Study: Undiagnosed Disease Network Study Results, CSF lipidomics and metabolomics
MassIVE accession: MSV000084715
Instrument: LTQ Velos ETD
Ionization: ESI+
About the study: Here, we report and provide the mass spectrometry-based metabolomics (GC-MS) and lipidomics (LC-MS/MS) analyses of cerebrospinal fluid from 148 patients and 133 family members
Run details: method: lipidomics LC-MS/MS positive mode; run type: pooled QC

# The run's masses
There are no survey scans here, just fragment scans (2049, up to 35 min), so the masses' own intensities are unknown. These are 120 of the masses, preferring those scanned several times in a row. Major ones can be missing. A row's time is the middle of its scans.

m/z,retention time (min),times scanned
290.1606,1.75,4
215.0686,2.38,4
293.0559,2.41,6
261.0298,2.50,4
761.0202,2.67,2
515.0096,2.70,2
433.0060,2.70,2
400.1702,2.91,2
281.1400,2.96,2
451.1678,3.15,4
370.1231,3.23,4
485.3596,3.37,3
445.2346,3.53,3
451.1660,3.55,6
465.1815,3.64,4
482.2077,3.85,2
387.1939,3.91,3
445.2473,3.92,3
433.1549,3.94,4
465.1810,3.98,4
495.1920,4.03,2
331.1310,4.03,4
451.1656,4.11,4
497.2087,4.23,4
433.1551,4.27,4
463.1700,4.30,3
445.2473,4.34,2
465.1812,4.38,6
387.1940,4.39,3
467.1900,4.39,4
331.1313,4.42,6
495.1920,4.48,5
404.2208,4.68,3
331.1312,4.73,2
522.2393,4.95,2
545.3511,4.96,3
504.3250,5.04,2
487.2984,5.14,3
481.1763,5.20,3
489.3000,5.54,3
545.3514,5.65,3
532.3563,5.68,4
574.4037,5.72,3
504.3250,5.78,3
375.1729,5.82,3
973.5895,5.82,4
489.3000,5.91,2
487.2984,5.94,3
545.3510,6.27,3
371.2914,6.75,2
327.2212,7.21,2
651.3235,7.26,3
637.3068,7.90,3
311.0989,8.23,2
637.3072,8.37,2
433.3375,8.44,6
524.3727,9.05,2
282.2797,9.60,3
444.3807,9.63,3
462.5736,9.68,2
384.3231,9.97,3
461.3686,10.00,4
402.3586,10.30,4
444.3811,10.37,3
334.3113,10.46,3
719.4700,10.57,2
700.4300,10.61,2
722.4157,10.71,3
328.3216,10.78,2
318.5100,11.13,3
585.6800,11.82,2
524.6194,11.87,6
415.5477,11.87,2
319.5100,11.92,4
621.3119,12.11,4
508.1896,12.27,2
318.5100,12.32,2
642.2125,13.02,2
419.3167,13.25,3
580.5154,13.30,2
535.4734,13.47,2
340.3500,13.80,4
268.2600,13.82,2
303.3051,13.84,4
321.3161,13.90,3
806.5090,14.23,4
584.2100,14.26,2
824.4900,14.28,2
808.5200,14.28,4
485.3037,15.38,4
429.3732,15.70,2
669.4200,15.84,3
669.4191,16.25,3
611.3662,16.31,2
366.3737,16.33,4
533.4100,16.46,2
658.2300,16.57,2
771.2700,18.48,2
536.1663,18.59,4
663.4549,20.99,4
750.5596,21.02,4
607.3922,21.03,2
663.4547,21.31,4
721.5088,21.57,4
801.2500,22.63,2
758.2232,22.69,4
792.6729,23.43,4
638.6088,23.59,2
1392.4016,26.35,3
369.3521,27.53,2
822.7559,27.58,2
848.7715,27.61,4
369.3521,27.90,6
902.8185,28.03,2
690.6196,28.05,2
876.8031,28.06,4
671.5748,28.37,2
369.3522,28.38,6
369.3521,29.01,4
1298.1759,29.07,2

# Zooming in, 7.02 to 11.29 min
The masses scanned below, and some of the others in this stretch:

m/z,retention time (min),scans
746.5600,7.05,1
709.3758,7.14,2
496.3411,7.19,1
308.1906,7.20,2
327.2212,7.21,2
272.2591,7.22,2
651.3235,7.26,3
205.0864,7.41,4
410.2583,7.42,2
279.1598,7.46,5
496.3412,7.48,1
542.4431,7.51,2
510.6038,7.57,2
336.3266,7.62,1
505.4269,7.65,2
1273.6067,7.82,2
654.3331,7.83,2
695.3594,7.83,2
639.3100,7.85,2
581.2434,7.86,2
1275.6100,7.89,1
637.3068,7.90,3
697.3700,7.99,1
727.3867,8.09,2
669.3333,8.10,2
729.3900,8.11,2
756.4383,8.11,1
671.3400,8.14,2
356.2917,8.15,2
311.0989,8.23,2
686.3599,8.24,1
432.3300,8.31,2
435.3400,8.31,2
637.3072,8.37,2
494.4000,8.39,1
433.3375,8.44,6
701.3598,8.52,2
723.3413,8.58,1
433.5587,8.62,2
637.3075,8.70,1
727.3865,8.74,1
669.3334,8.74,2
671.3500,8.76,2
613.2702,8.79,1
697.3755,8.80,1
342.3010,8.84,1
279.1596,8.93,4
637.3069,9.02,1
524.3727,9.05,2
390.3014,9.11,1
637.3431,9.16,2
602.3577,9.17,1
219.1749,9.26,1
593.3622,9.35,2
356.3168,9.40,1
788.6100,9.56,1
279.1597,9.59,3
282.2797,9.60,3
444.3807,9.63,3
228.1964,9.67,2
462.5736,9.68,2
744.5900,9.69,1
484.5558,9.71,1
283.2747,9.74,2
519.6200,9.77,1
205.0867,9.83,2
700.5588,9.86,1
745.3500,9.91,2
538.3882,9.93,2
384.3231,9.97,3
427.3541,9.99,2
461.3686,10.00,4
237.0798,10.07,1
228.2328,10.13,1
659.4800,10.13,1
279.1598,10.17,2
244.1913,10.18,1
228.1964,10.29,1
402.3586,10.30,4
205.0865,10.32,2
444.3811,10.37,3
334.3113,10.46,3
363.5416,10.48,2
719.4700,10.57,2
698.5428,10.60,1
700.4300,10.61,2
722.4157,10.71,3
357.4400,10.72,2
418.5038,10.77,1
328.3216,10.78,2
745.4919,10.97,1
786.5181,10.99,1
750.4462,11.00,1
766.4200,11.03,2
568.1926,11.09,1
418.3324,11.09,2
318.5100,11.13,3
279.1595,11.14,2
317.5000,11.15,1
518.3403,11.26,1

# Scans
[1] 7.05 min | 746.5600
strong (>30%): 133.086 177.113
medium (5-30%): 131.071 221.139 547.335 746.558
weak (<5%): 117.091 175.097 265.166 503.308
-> Tentatively CCCCCCCCCCCCCOCCOCCOCCOCCOCCOCCOCCOCCOCCOCCOCCOCCO or a related isomer (C37H76O13, [M+NH4]+). Confidence 0.51. Class: Organooxygen compounds.
Peak formulas, by exact mass:
  131.071 C6H11O3+
  133.086 C6H13O3+
  175.097 C8H15O4+
  177.113 C8H17O4+
  221.139 C10H21O5+
  547.335 C24H51O13+
  746.558 C37H80NO13+ (precursor)
Structure candidates for C37H76O13 [M+NH4]+, most likely first:
  0.35 CCCCCCCCCCCCCOCCOCCOCCOCCOCCOCCOCCOCCOCCOCCOCCOCCO
  0.06 CC(C)CCCCCCCCCCOCCOCCOCCOCCOCCOCCOCCOCCOCCOCCOCCOCCO
  0.59 other

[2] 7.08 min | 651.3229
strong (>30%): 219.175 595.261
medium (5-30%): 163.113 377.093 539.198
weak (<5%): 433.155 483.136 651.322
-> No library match. Formula candidates: C30H51O15+, score 0.85. The first would be C30H50O15 as [M+H]+. Assuming C30H51O15+: peaks explained: 595.261 C26H43O15+, 539.198 C22H35O15+, 377.093 C11H21O14+, 219.175 C15H23O+, 163.113 C11H15O+. Mass differences fit C4H8 to 595.261.

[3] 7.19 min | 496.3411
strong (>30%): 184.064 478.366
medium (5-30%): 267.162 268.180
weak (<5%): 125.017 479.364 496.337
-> Ion formula probably C24H51NO7P+. This scan alone may not settle the call.

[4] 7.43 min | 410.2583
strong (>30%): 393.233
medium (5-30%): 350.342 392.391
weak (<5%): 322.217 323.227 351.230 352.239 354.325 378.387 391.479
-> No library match. Formula candidates: C19H40NO6S+, score 0.35. Mass differences fit NH3 to 393.233.

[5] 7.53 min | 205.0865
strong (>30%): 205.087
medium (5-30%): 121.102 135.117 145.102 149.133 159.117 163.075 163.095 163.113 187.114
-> Ion formula probably C12H13O3+. This scan alone may not settle the call.

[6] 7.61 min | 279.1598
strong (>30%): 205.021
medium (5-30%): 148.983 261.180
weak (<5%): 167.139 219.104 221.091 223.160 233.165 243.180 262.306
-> Composition C16H23O4+; not identified further. This scan alone may not settle the call. Some main peaks are unassigned, so the spectrum may be mixed.

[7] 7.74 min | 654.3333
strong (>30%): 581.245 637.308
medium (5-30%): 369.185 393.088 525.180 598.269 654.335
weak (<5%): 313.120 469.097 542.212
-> Ion formula probably C33H54NO8P2+. Confidence 0.58.
Peak formulas, by exact mass:
  369.185 C19H30O5P+
  393.088 C15H23O8P2+
  581.245 C29H43O8P2+ (C4H11N lost)
  598.269 C29H46NO8P2+ (C4H8 lost)
  637.308 C33H51O8P2+ (NH3 lost)
  654.335 C33H54NO8P2+ (precursor)
Structure candidates for C33H50O8P2 [M+NH4]+, most likely first:
  0.33 CC(C)(C)c1ccc(OP2(=O)OCC3(CO2)COP(=O)(Oc2ccc(C(C)(C)C)cc2C(C)(C)C)OC3)c(C(C)(C)C)c1
  0.67 other

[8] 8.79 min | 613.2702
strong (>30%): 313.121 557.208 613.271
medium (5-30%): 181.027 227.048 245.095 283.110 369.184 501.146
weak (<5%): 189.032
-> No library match. Formula candidates: C30H47O9P2+, score 0.38; C35H43NaO6P+, score 0.08. Mass differences fit C4H8 to 557.208.

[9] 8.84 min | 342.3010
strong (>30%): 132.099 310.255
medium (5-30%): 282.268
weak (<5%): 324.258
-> Ion formula probably C20H40NO3+. Some main peaks are unassigned, so the spectrum may be mixed.

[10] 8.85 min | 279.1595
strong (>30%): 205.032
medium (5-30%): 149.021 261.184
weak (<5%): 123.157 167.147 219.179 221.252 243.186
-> Composition C16H23O4+; not identified further. This scan alone may not settle the call. Some main peaks are unassigned, so the spectrum may be mixed.

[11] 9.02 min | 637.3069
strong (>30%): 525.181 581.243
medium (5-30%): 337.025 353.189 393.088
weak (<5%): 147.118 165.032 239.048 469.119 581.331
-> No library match. Formula candidates: C33H51O8P2+, score 0.21. Mass differences fit C4H8 to 581.243.

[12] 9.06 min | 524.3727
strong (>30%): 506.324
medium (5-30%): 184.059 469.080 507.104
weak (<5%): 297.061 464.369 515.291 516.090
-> Ion formula probably C26H55NO7P+. Some main peaks are unassigned, so the spectrum may be mixed.

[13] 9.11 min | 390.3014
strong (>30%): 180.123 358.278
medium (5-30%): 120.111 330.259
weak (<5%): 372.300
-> Ion formula probably C24H40NO3+. This scan alone may not settle the call. Some main peaks are unassigned, so the spectrum may be mixed.

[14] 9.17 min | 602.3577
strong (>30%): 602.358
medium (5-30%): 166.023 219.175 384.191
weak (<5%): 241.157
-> Likely Cn1c(=O)n(Cc2cc(C(C)(C)C)c(O)c(C(C)(C)C)c2)c(=O)n(Cc2cc(C(C)(C)C)c(O)c(C(C)(C)C)c2)c1=O (C34H49N3O5, [M+Na]+). Confidence 0.77. Class: Benzene and substituted derivatives.
Peak formulas, by exact mass:
  166.023 C4H5N3NaO3+
  219.175 C15H23O+ from *Cc1cc(C(C)(C)C)c(O)c(C(C)(C)C)c1
  241.157 C15H22NaO+
  384.191 C19H27N3NaO4+
  602.358 C34H49N3NaO5+ (precursor)
Structure candidates for C34H49N3O5 [M+Na]+, most likely first:
  0.77 Cn1c(=O)n(Cc2cc(C(C)(C)C)c(O)c(C(C)(C)C)c2)c(=O)n(Cc2cc(C(C)(C)C)c(O)c(C(C)(C)C)c2)c1=O
  0.23 other

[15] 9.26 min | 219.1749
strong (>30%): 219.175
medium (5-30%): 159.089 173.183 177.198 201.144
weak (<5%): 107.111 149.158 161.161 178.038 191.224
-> Ion formula probably C15H23O+. This scan alone may not settle the call.

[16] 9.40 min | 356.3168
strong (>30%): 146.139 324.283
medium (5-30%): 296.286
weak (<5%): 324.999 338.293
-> Ion formula probably C21H42NO3+. Some main peaks are unassigned, so the spectrum may be mixed.

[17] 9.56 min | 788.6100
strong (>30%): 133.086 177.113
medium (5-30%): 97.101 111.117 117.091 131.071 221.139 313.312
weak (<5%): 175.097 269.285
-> Tentatively CCCCCCCCCCCCCCCCOCCOCCOCCOCCOCCOCCOCCOCCOCCOCCOCCOCCO or a related isomer (C40H82O13, [M+NH4]+). Confidence 0.58. Class: Organooxygen compounds.
Peak formulas, by exact mass:
  97.101 C7H13+
  111.117 C8H15+
  117.091 C6H13O2+
  131.071 C6H11O3+
  133.086 C6H13O3+
  175.097 C8H15O4+
  177.113 C8H17O4+
  221.139 C10H21O5+
  313.312 C20H41O2+

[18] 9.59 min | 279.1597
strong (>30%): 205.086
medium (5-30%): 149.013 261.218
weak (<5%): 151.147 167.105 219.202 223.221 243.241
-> [M+H]+ of C16H22O4; probably Dibutyl phthalate, CCCCOC(=O)c1ccccc1C(=O)OCCCC or a near isomer. Confidence 0.78. Class: Benzene and substituted derivatives.
Peak formulas, by exact mass:
  205.086 C12H13O3+ (C4H10O lost)
Structure candidates for C16H22O4 [M+H]+, most likely first:
  0.38 Dibutyl phthalate, CCCCOC(=O)c1ccccc1C(=O)OCCCC
  0.11 Diisobutyl phthalate, CC(C)COC(=O)c1ccccc1C(=O)OCC(C)C
  0.51 other

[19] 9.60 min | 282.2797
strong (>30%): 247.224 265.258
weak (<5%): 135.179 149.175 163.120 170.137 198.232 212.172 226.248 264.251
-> Ion formula probably C18H36NO+. Some main peaks are unassigned, so the spectrum may be mixed.

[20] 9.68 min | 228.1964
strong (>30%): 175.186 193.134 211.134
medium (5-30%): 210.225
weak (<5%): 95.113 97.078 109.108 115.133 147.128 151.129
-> Ion formula probably C13H26NO2+. This scan alone may not settle the call. Some main peaks are unassigned, so the spectrum may be mixed.

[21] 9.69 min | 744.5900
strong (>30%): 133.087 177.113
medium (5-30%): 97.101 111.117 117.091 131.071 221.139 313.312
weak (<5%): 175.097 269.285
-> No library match. Formula candidates: C42H83NO7P+, score 0.59; C44H78N3O6+, score 0.39. The first would be C42H82NO7P as [M+H]+. Assuming C42H83NO7P+: fragments: 313.312 C20H41O2+, 131.071 C6H11O3+, 117.091 C6H13O2+, 111.117 C8H15+, 97.101 C7H13+.

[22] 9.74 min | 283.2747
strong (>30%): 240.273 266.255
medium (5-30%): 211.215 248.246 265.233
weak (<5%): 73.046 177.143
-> Ion formula probably C17H35N2O+. This scan alone may not settle the call. Some main peaks are unassigned, so the spectrum may be mixed.

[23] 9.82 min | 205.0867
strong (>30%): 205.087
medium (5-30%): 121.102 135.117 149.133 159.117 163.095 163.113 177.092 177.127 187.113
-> Ion formula probably C12H13O3+. This scan alone may not settle the call.

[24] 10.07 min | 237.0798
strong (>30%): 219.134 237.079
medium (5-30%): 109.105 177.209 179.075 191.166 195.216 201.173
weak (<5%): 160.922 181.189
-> Ion formula probably C12H14ClN2O+. This scan alone may not settle the call.

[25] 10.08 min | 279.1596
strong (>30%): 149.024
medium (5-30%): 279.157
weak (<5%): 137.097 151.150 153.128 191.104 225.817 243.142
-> Tentatively Dibutyl phthalate, CCCCOC(=O)c1ccccc1C(=O)OCCCC or a related isomer (C16H22O4, [M+H]+). Confidence 0.52. Class: Benzene and substituted derivatives.
Peak formulas, by exact mass:
  149.024 C8H5O3+
  279.157 C16H23O4+ (precursor)

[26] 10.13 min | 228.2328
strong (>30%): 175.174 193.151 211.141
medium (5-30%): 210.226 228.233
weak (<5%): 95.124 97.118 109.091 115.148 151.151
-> Ion formula probably C14H30NO+. This scan alone may not settle the call. Some main peaks are unassigned, so the spectrum may be mixed.

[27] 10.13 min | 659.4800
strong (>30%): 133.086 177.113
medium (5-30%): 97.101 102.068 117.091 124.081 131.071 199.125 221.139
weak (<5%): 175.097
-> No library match. No confident formula. By mass alone: 133.086 C6H13O3+, 131.071 C6H11O3+, 117.091 C6H13O2+, 97.101 C7H13+.

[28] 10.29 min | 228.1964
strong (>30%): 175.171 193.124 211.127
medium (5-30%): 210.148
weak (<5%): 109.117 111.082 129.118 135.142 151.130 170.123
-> Composition C13H26NO2+; not identified further. This scan alone may not settle the call. Some main peaks are unassigned, so the spectrum may be mixed.

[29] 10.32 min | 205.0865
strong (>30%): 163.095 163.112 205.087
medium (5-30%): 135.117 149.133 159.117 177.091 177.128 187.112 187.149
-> Ion formula probably C12H13O3+. This scan alone may not settle the call.

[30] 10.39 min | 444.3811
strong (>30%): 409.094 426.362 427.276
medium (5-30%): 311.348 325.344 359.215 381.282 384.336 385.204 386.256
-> Likely siloxane background ion. This scan alone may not settle the call. Confidence 0.93.

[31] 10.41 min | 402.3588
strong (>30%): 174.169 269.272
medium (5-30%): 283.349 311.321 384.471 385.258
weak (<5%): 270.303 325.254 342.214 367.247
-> Composition C23H48NO4+; not identified further. This scan alone may not settle the call.

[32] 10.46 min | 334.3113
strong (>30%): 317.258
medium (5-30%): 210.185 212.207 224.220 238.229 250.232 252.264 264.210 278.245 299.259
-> Composition C22H40NO+; not identified further. This scan alone may not settle the call. Some main peaks are unassigned, so the spectrum may be mixed.

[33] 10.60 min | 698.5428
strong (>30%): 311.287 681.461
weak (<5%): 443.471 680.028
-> Ion formula probably C36H76NO11+. This scan alone may not settle the call. Some main peaks are unassigned, so the spectrum may be mixed.

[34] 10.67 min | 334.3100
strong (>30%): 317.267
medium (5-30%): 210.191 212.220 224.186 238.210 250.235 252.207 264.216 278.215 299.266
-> Ion formula probably C22H40NO+. This scan alone may not settle the call. Some main peaks are unassigned, so the spectrum may be mixed.

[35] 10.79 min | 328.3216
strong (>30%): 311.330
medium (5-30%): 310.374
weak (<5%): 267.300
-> Composition C20H42NO2+; not identified further. Some main peaks are unassigned, so the spectrum may be mixed.

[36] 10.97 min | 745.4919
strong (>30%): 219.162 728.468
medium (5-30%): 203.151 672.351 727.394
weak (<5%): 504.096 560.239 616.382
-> Tentatively CC(C)(C)c1cc(O)ccc1Cn1c(=O)n(Cc2cc(C(C)(C)C)c(O)c(C(C)(C)C)c2)c(=O)n(Cc2cc(C(C)(C)C)c(O)c(C(C)(C)C)c2)c1=O or a related isomer (C44H61N3O6, [M+NH4]+). This ion alone may not settle the call. Confidence 0.51.
Peak formulas, by exact mass:
  203.151 C8H19N4O2+
  219.162 C12H19N4+
  728.468 C44H62N3O6+ (NH3 lost)

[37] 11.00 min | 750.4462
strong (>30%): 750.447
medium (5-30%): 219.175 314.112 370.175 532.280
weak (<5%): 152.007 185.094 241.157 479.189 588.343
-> Elutes with scan 36, and the two masses fit one molecule, C44H61N3O6, as [M+NH4]+ there and [M+Na]+ here. That would make the ion C44H61N3NaO6+.
Peak formulas, by exact mass:
  152.007 C3H3N3NaO3+
  185.094 C11H14NaO+
  219.175 C15H23O+
  241.157 C15H22NaO+
  314.112 C14H17N3NaO4+
  370.175 C18H25N3NaO4+
  532.280 C29H39N3NaO5+
  750.447 C44H61N3NaO6+ (precursor)
Structure candidates for C44H61N3O6 [M+Na]+, most likely first:
  0.24 CC(C)(C)c1cc(Cn2c(=O)n(Cc3cc(C(C)(C)C)c(O)c(C(C)(C)C)c3)c(=O)n(Cc3cc(C(C)(C)C)c(O)c(C(C)(C)C)c3)c2=O)ccc1O
  0.03 CCCCc1cc(O)ccc1Cn1c(=O)n(Cc2cc(CCCC)c(O)c(CCCC)c2)c(=O)n(Cc2cc(CCCC)c(O)c(CCCC)c2)c1=O
  0.73 other

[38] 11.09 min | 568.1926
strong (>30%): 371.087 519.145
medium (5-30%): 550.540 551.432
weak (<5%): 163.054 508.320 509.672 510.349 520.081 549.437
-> Likely siloxane background ion. This scan alone may not settle the call. Confidence 0.93.

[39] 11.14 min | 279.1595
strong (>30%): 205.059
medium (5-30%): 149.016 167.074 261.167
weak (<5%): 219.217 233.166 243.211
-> Ion formula probably C16H23O4+. This scan alone may not settle the call. Some main peaks are unassigned, so the spectrum may be mixed.

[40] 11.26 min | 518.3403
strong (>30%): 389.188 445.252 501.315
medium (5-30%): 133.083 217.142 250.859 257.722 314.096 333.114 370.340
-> Ion formula probably C30H49NO4P+. This ion alone may not settle the call. Confidence 0.73.
Peak formulas, by exact mass:
  389.188 C22H30O4P+
  445.252 C26H38O4P+ (C4H11N lost)
  501.315 C30H46O4P+ (NH3 lost)

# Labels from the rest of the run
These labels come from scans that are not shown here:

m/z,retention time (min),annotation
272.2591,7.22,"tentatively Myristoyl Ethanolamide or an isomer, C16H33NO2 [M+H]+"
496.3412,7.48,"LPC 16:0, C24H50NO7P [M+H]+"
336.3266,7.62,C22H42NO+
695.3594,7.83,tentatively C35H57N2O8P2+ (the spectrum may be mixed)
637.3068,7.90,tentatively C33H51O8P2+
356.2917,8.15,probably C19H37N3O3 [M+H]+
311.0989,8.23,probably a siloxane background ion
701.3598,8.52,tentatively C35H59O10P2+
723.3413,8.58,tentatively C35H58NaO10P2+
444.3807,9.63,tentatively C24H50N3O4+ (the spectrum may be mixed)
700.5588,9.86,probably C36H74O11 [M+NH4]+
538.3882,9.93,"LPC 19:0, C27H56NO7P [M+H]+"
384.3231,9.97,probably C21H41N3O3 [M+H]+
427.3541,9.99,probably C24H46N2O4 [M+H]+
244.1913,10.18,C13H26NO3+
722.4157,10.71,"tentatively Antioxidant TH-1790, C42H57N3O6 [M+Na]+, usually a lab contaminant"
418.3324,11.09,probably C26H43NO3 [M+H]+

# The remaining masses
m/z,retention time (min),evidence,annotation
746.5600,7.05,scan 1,"tentatively CCCCCCCCCCCCCOCCOCCOCCOCCOCCOCCOCCOCCOCCOCCOCCOCCO or an isomer, C37H76O13 [M+NH4]+, usually a lab contaminant"
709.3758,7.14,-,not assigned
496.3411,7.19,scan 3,tentatively C24H51NO7P+
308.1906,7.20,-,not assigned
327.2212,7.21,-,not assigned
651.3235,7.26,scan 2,not assigned
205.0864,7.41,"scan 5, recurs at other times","tentatively C12H13O3+ (perhaps background, or a peak's tail)"
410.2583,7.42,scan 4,not assigned
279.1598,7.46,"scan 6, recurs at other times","probably C16H23O4+ (the spectrum may be mixed) (perhaps background, or a peak's tail)"
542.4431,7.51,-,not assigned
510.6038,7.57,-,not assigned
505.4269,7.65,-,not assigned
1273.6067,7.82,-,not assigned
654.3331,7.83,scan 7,tentatively C33H54NO8P2+
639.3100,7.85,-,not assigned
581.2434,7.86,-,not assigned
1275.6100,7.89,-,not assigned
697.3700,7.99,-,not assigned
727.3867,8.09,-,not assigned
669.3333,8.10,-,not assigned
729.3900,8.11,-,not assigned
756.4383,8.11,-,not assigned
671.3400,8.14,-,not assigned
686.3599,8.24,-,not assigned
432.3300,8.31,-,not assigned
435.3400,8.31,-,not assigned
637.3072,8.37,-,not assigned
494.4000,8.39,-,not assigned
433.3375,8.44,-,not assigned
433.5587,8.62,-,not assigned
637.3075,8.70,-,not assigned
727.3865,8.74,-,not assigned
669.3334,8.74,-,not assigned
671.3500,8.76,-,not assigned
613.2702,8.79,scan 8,not assigned
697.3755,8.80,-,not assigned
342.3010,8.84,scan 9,tentatively C20H40NO3+ (the spectrum may be mixed)
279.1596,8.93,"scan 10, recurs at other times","probably C16H23O4+ (the spectrum may be mixed) (perhaps background, or a peak's tail)"
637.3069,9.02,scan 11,not assigned
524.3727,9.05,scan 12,tentatively C26H55NO7P+ (the spectrum may be mixed)
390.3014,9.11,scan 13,tentatively C24H40NO3+ (the spectrum may be mixed)
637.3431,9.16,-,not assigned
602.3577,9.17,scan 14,"likely Cn1c(=O)n(Cc2cc(C(C)(C)C)c(O)c(C(C)(C)C)c2)c(=O)n(Cc2cc(C(C)(C)C)c(O)c(C(C)(C)C)c2)c1=O, C34H49N3O5 [M+Na]+, usually a lab contaminant"
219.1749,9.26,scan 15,tentatively C15H23O+
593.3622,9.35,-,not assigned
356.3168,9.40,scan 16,tentatively C21H42NO3+ (the spectrum may be mixed)
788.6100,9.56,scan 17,"tentatively CCCCCCCCCCCCCCCCOCCOCCOCCOCCOCCOCCOCCOCCOCCOCCOCCOCCO or an isomer, C40H82O13 [M+NH4]+, usually a lab contaminant"
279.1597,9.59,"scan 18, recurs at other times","likely Dibutyl phthalate or an isomer, C16H22O4 [M+H]+, usually a lab contaminant (perhaps background, or a peak's tail)"
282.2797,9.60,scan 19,tentatively C18H36NO+ (the spectrum may be mixed)
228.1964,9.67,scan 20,tentatively C13H26NO2+ (the spectrum may be mixed)
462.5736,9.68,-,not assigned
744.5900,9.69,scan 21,not assigned
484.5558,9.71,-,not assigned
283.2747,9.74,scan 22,tentatively C17H35N2O+ (the spectrum may be mixed)
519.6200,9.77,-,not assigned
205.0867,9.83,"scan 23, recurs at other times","tentatively C12H13O3+ (perhaps background, or a peak's tail)"
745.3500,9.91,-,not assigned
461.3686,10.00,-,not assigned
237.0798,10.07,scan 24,tentatively C12H14ClN2O+
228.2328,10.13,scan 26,tentatively C14H30NO+ (the spectrum may be mixed)
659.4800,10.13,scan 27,not assigned
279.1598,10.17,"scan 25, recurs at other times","tentatively Dibutyl phthalate or an isomer, C16H22O4 [M+H]+, usually a lab contaminant (perhaps background, or a peak's tail)"
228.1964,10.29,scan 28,probably C13H26NO2+ (the spectrum may be mixed)
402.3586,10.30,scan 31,probably C23H48NO4+
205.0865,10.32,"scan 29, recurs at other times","tentatively C12H13O3+ (perhaps background, or a peak's tail)"
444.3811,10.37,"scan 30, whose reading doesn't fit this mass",not assigned
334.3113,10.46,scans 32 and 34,probably C22H40NO+ (the spectrum may be mixed)
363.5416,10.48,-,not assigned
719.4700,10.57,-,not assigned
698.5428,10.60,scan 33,tentatively C36H76NO11+ (the spectrum may be mixed)
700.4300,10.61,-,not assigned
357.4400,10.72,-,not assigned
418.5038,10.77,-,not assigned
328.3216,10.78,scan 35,probably C20H42NO2+ (the spectrum may be mixed)
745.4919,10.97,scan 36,"tentatively CC(C)(C)c1cc(O)ccc1Cn1c(=O)n(Cc2cc(C(C)(C)C)c(O)c(C(C)(C)C)c2)c(=O)n(Cc2cc(C(C)(C)C)c(O)c(C(C)(C)C)c2)c1=O or an isomer, C44H61N3O6 [M+NH4]+, usually a lab contaminant"
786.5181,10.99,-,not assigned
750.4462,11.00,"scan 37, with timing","probably [M+Na]+ of the molecule that gives 745.4919 (C44H61N3O6), usually a lab contaminant"
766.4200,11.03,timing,"probably [M+K]+ of the molecule that gives 745.4919 (C44H61N3O6), usually a lab contaminant"
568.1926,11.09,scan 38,probably a siloxane background ion
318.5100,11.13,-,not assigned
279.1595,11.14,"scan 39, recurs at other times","tentatively C16H23O4+ (the spectrum may be mixed) (perhaps background, or a peak's tail)"
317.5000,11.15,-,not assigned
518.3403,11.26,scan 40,tentatively C30H49NO4P+

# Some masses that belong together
- At 10.97 min, 3 masses probably come from one molecule, tentatively CC(C)(C)c1cc(O)ccc1Cn1c(=O)n(Cc2cc(C(C)(C)C)c(O)c(C(C)(C)C)c2)c(=O)n(Cc2cc(C(C)(C)C)c(O)c(C(C)(C)C)c2)c1=O or an isomer (C44H61N3O6), usually a lab contaminant: 745.4919 [M+NH4]+, 750.4462 [M+Na]+ and 766.4200 [M+K]+.